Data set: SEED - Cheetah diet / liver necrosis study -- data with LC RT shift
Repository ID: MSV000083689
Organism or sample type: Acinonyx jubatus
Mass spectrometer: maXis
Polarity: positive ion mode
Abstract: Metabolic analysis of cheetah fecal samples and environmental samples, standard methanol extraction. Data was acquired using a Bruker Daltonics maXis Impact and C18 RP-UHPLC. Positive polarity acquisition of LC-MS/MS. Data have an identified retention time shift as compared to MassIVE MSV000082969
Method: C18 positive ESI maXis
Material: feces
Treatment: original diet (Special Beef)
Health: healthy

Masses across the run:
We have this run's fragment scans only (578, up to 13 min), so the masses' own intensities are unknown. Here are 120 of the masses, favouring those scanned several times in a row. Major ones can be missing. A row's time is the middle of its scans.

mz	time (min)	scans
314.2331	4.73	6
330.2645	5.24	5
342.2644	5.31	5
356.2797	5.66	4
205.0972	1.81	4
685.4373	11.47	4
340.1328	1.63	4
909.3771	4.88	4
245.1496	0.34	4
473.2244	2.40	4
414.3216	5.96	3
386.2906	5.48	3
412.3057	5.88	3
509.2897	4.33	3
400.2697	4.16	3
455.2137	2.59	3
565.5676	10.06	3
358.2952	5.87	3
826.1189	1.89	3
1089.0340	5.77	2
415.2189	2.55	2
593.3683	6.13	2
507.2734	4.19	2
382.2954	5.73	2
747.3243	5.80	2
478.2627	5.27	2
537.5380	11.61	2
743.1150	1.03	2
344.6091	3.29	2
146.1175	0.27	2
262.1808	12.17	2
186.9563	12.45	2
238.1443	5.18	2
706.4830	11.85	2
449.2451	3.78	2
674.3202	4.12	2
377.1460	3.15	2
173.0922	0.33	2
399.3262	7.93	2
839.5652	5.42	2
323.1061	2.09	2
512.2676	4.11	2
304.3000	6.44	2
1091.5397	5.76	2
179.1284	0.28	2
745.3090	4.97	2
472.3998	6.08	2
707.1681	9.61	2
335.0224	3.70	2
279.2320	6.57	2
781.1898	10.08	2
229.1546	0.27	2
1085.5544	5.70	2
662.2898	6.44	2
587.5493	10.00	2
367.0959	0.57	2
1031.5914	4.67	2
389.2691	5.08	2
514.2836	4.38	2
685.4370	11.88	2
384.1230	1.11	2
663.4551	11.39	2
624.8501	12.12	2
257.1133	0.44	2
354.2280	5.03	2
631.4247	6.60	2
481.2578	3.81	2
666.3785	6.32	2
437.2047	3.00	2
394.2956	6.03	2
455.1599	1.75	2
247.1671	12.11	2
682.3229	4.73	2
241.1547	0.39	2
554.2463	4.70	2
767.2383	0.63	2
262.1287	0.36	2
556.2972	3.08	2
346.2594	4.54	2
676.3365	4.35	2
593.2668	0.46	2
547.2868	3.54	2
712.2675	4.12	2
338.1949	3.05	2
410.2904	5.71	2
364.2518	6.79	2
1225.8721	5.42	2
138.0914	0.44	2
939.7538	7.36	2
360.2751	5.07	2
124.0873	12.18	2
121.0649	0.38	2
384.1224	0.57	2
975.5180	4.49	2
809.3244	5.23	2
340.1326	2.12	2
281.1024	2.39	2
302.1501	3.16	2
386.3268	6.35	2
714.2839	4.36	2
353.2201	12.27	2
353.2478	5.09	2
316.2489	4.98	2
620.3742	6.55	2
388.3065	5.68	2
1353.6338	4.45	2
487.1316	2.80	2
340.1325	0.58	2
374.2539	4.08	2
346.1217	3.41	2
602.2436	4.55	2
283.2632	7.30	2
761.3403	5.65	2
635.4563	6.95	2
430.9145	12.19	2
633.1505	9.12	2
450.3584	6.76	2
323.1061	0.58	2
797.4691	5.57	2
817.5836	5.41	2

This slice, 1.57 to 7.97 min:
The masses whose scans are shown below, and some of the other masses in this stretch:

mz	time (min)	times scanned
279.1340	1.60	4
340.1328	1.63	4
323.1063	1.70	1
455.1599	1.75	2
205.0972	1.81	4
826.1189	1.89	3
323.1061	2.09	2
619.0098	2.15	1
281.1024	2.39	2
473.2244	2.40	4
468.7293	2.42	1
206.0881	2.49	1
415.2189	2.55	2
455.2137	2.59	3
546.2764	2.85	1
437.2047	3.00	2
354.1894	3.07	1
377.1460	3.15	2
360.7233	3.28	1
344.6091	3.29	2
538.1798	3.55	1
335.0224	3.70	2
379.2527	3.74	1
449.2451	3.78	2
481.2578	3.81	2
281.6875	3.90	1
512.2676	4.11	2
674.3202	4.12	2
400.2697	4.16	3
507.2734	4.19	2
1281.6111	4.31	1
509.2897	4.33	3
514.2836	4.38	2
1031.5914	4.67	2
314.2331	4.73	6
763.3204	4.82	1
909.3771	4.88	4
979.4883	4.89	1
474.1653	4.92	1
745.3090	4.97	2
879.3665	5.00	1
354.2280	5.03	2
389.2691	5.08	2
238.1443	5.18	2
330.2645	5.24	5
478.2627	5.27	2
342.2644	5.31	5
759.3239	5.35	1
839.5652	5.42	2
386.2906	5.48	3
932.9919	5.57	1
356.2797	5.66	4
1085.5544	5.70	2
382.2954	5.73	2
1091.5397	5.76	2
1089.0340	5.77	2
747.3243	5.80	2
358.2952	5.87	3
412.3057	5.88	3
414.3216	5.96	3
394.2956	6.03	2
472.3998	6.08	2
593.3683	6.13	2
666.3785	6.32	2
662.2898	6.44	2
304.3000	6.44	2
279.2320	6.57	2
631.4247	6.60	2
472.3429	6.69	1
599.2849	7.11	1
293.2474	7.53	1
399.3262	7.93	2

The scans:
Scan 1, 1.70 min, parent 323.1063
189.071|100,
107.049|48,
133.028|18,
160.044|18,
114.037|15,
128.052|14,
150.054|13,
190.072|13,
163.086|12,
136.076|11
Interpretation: Ion formula probably C15H19N2O4S+. This ion alone may not settle the call.

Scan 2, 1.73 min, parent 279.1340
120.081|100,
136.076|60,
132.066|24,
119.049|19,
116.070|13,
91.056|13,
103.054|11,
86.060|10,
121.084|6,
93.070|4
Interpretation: Tentatively tyrosyl-proline, NC(Cc1ccc(O)cc1)C(=O)N1CCCC1C(=O)O or a related isomer (C14H18N2O4, [M+H]+).
Assigned peaks: 136.076: C8H10NO+; 132.066: C5H10NO3+; 120.081: C8H10N+; 119.049: C8H7O+; 103.054: C8H7+; 86.060: C4H8NO+

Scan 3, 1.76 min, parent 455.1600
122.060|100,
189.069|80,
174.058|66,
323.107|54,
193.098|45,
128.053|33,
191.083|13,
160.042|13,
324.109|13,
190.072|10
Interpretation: Ion C19H27N4O7S+, likely [M+H]+ of C19H26N4O7S; structure open.
Assigned peaks: 323.107: C15H19N2O4S+; 193.098: C10H13N2O2+; 189.069: C7H13N2O2S+; 174.058: C7H12NO2S+; 128.053: C6H10NS+; 122.060: C7H8NO+
Ranked candidates for C19H26N4O7S [M+H]+: CC(N)C(=O)NC(C(=O)NC(C(=O)O)C1NC(C(=O)O)C(C)(C)S1)c1ccc(O)cc1 (in silico), p=0.10; other, p=0.90

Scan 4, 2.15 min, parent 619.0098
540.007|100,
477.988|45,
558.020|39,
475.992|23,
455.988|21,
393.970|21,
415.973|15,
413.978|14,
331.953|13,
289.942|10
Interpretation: Reads as inorganic or metal-containing ion.

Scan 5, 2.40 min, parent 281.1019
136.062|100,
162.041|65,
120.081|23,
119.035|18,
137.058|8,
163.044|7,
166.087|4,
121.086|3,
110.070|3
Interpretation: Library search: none. No confident formula. By mass alone: 136.062 C5H6N5+, 120.081 C8H10N+, 119.035 C5H3N4+.

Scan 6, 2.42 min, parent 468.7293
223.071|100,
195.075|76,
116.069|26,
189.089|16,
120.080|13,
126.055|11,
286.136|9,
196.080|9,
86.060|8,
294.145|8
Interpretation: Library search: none. No confident formula. By mass alone: 86.060 C4H8NO+.

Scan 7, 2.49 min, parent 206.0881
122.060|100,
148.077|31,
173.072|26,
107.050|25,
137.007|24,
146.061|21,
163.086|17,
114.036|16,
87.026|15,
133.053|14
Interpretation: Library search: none. No confident formula.

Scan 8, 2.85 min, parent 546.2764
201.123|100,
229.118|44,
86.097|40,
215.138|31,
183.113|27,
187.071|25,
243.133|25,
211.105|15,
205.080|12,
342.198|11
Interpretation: Ion formula probably C23H40N5O10+. This spectrum alone may not be enough to confirm it.
Assigned peaks: 342.198: C11H28N5O7+; 243.133: C9H17N5O3+•; 229.118: C10H17N2O4+; 201.123: C9H17N2O3+; 187.071: C7H11N2O4+; 183.113: C9H15N2O2+; 86.097: C5H12N+

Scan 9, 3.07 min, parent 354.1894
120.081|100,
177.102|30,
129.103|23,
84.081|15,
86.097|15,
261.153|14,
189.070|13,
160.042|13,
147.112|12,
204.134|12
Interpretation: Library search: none. Formula candidates: C22H28NOS+, score 0.09. By mass alone: 120.081 C8H10N+, 86.097 C5H12N+, 84.081 C5H10N+.

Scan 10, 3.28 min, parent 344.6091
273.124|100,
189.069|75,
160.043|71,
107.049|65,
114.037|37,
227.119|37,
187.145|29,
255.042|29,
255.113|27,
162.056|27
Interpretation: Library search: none. No confident formula. By mass alone: 107.049 C7H7O+.

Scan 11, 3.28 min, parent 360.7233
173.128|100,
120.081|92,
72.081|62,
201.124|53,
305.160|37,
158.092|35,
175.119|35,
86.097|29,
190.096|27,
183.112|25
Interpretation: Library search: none. No confident formula. By mass alone: 120.081 C8H10N+, 86.097 C5H12N+.

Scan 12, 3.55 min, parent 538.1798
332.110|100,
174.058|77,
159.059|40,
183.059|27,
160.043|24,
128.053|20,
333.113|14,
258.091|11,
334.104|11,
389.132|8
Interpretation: Ion C23H32N5O6S2+, likely [M+H]+ of C23H31N5O6S2; structure open.
Assigned peaks: 389.132: C15H25N4O4S2+; 183.059: C8H11N2OS+; 174.058: C7H12NO2S+; 160.043: C6H10NO2S+; 159.059: C6H11N2OS+; 128.053: C6H10NS+
Ranked candidates for C23H31N5O6S2 [M+H]+: CC1(C)SC(CNC(=O)C2N3C(=O)C(NC(=O)C(N)c4ccc(O)cc4)C3SC2(C)C)NC1C(=O)O (in silico), p=0.23; other, p=0.77

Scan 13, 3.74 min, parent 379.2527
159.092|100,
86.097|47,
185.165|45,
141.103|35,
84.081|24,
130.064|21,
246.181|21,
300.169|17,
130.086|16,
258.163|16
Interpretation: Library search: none. No confident formula. By mass alone: 159.092 C10H11N2+, 141.103 C7H13N2O+, 130.086 C6H12NO2+, 86.097 C5H12N+, 84.081 C5H10N+.

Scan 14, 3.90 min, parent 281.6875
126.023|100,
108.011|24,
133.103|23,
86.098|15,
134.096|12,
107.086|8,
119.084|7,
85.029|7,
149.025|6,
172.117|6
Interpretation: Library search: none. No confident formula.

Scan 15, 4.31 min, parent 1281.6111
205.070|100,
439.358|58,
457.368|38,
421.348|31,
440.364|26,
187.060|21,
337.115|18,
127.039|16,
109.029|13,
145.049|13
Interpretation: Composition C60H97O29+; not identified further.
Assigned peaks: 457.368: C30H49O3+; 439.358: C30H47O2+; 421.348: C30H45O+; 187.060: C8H11O5+; 145.049: C6H9O4+; 127.039: C6H7O3+; 109.029: C6H5O2+

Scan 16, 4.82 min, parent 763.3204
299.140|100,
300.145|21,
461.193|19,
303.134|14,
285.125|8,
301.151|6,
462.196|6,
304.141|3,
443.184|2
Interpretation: Ion C39H47N4O12+, likely [M+H]+ of C39H46N4O12; structure open. Likely class: Tetrapyrroles and derivatives.
Assigned peaks: 461.193: C23H29N2O8+; 303.134: C16H19N2O4+; 299.140: C17H19N2O3+
Ranked candidates for C39H46N4O12 [M+H]+: C=CC1=C(C)C(=Cc2[nH]c(Cc3[nH]c(C=C4NC(=O)C(C)=C4C=C)c(C)c3CCC(=O)OOC3OC(CO)C(O)C(O)C3O)c(CCC(=O)O)c2C)NC1=O, p=0.07; C=CC1=C(C)C(=Cc2[nH]c(Cc3[nH]c(C=C4NC(=O)C(C)=C4C=C)c(C)c3CCC(=O)O)c(CCC(=O)OOC3OC(CO)C(O)C(O)C3O)c2C)NC1=O, p=0.06; C=CC1=C(C)C(=Cc2[nH]c(Cc3[nH]c(C=C4NC(=O)C(C)=C4C4CO4)c(C)c3CCC(=O)O)c(CCC(=O)OC3OC(CO)C(O)C(O)C3O)c2C)NC1=O (in silico), p=0.05; C=CC1=C(C)C(=O)NC1=Cc1[nH]c(Cc2[nH]c(C=C3NC(=O)C(C)=C3C=C)c(C)c2CCC(=O)OOC2OC(CO)C(O)C(O)C2O)c(CCC(=O)O)c1C, p=0.04; other, p=0.78

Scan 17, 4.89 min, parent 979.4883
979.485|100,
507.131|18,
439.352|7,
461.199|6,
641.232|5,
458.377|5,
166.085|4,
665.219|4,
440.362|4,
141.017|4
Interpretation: Ion C48H76NaO19+, likely [M+Na]+ of C48H76O19; structure open. A better scan would help confirm this.
Assigned peaks: 979.485: C48H76NaO19+ (precursor); 507.131: C18H28NaO15+; 461.199: C19H34NaO11+; 458.377: C30H50O3+•; 440.362: C28H49NaO2+•

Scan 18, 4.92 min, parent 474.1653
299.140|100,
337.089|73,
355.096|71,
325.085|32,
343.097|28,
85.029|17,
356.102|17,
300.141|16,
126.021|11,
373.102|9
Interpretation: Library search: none. No confident formula.

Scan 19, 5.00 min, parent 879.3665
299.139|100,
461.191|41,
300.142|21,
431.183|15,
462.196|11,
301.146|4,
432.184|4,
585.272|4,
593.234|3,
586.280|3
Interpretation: Ion C44H55N4O15+, likely [M+H]+ of C44H54N4O15; structure open.
Assigned peaks: 431.183: C22H27N2O7+; 299.139: C17H19N2O3+

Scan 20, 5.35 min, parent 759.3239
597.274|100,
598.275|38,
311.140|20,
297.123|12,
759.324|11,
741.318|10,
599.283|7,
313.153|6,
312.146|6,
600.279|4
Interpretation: Ion C40H47N4O11+, likely [M+H]+ of C40H46N4O11; structure open.
Assigned peaks: 759.324: C40H47N4O11+ (precursor); 597.274: C39H37N2O4+; 297.123: C17H17N2O3+

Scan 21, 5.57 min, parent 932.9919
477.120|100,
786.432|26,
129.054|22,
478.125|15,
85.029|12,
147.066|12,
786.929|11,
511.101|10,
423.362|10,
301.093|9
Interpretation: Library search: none. No confident formula. By mass alone: 147.066 C6H11O4+, 129.054 C6H9O3+.

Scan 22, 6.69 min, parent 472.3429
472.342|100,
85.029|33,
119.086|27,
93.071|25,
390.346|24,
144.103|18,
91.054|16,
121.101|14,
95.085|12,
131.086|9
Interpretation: Composition C29H46NO4+; not identified further. A better scan would help confirm this.
Assigned peaks: 472.342: C29H46NO4+ (precursor); 131.086: C10H11+; 121.101: C9H13+; 119.086: C9H11+; 95.085: C7H11+; 93.071: C7H9+; 91.054: C7H7+; 85.029: C4H5O2+

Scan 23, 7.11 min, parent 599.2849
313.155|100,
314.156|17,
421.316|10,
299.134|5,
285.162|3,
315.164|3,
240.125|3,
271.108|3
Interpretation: Ion C34H39N4O6+, likely [M+H]+ of C34H38N4O6; structure open. Likely class: Tetrapyrroles and derivatives.
Assigned peaks: 313.155: C18H21N2O3+; 299.134: C12H19N4O5+
Ranked candidates for C34H38N4O6 [M+H]+: C=CC1=C(C)C(=Cc2[nH]c(Cc3[nH]c(C=C4NC(=O)C(C)=C4C=C)c(C)c3CCC(=O)O)c(CCC(=O)OC)c2C)NC1=O, p=0.21; C=CC1=C(C)C(=Cc2[nH]c(Cc3[nH]c(C=C4NC(=O)C(C)=C4C=C)c(C)c3CCC(=O)OC)c(CCC(=O)O)c2C)NC1=O, p=0.07; C=CC1=C(C)C(=O)NC1=Cc1[nH]c(Cc2[nH]c(C=C3NC(=O)C(C)=C3C=C)c(C)c2CCC(=O)OC)c(CCC(=O)O)c1C, p=0.07; COc1cc(-c2ccc(N(C)CCN(C)c3ccc(-c4cc(OC)c(C(C)=O)c(OC)c4)nc3)cn2)cc(OC)c1C(C)=O, p=0.06; C=CC1=C(C)C(=Cc2[nH]c(Cc3[nH]c(C=C4NC(=O)C(C=C)=C4C)c(C)c3CCC(=O)OC)c(CCC(=O)O)c2C)NC1=O, p=0.04; other, p=0.55

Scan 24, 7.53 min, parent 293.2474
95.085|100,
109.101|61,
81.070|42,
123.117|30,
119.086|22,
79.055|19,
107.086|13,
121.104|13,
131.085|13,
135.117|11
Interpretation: Tentatively the lipid FA 18:3 methyl ester (C19H32O2, [M+H]+).
Assigned peaks: 135.117: C10H15+; 131.085: C10H11+; 123.117: C9H15+; 119.086: C9H11+; 109.101: C8H13+; 107.086: C8H11+; 95.085: C7H11+; 81.070: C6H9+; 79.055: C6H7+

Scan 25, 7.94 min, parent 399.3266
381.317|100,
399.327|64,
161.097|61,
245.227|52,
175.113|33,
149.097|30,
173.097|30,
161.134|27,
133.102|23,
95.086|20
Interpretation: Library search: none. No confident formula. Neutral losses: H2O to 381.317. By mass alone: 149.097 C10H13O+.

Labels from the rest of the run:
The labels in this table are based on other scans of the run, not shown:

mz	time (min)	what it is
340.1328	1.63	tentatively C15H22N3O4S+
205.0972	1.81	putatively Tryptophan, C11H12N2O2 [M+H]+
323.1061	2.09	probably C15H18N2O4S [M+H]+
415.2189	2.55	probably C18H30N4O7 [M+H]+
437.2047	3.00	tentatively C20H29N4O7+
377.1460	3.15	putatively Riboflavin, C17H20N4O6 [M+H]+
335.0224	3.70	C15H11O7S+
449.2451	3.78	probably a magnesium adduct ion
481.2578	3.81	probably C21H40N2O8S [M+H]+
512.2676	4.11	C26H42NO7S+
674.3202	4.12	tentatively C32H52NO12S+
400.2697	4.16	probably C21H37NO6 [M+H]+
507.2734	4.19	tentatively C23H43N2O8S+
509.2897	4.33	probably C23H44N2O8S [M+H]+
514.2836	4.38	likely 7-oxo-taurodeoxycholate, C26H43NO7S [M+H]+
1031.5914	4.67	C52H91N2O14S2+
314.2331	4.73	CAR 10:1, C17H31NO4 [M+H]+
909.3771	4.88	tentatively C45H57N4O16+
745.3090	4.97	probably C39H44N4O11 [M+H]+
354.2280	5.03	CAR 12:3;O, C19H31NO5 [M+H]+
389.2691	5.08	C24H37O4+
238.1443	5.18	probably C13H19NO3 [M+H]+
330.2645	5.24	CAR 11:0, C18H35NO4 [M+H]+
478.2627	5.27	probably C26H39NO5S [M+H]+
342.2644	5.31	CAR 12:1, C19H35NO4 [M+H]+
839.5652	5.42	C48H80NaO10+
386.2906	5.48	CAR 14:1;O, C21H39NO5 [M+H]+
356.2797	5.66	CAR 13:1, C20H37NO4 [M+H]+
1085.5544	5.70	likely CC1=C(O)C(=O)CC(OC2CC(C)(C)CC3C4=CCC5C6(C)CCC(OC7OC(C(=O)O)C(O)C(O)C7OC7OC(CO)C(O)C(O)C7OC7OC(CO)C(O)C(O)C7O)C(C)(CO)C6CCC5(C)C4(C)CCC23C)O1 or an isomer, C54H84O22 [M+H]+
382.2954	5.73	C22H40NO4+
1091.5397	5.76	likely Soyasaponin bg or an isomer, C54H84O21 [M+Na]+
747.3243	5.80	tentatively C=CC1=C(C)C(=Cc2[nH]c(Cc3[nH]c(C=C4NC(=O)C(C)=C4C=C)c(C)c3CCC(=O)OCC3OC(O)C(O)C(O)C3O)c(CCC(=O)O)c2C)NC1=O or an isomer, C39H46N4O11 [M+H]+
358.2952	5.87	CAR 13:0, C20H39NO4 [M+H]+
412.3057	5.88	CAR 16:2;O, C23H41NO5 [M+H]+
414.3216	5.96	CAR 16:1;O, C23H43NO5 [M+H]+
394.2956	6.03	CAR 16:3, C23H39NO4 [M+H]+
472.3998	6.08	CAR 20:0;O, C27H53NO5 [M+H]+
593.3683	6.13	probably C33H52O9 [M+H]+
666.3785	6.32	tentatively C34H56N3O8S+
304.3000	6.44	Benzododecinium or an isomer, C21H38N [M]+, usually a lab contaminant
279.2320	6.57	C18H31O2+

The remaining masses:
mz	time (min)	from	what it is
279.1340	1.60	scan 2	tentatively tyrosyl-proline or an isomer, C14H18N2O4 [M+H]+
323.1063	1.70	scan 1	tentatively C15H19N2O4S+
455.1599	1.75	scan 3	probably C19H26N4O7S [M+H]+
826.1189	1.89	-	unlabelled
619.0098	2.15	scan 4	probably an inorganic or metal-containing ion
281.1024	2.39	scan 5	unlabelled
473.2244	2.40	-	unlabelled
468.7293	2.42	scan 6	unlabelled
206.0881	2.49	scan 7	unlabelled
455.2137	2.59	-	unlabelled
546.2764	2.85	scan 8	tentatively C23H40N5O10+
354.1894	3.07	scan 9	unlabelled
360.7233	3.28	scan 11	unlabelled
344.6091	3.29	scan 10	unlabelled
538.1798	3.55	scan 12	probably C23H31N5O6S2 [M+H]+
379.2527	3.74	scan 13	unlabelled
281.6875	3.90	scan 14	unlabelled
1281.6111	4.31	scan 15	C60H97O29+
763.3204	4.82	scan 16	probably C39H46N4O12 [M+H]+
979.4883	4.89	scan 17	probably C48H76O19 [M+Na]+
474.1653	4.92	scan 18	unlabelled
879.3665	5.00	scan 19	probably C44H54N4O15 [M+H]+
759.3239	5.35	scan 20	probably C40H46N4O11 [M+H]+
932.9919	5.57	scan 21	unlabelled
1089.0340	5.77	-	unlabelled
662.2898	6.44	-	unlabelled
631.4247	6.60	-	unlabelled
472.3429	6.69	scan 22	probably C29H46NO4+
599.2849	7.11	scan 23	probably C34H38N4O6 [M+H]+
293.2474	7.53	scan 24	tentatively FA 18:3 methyl ester, C19H32O2 [M+H]+
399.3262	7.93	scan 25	unlabelled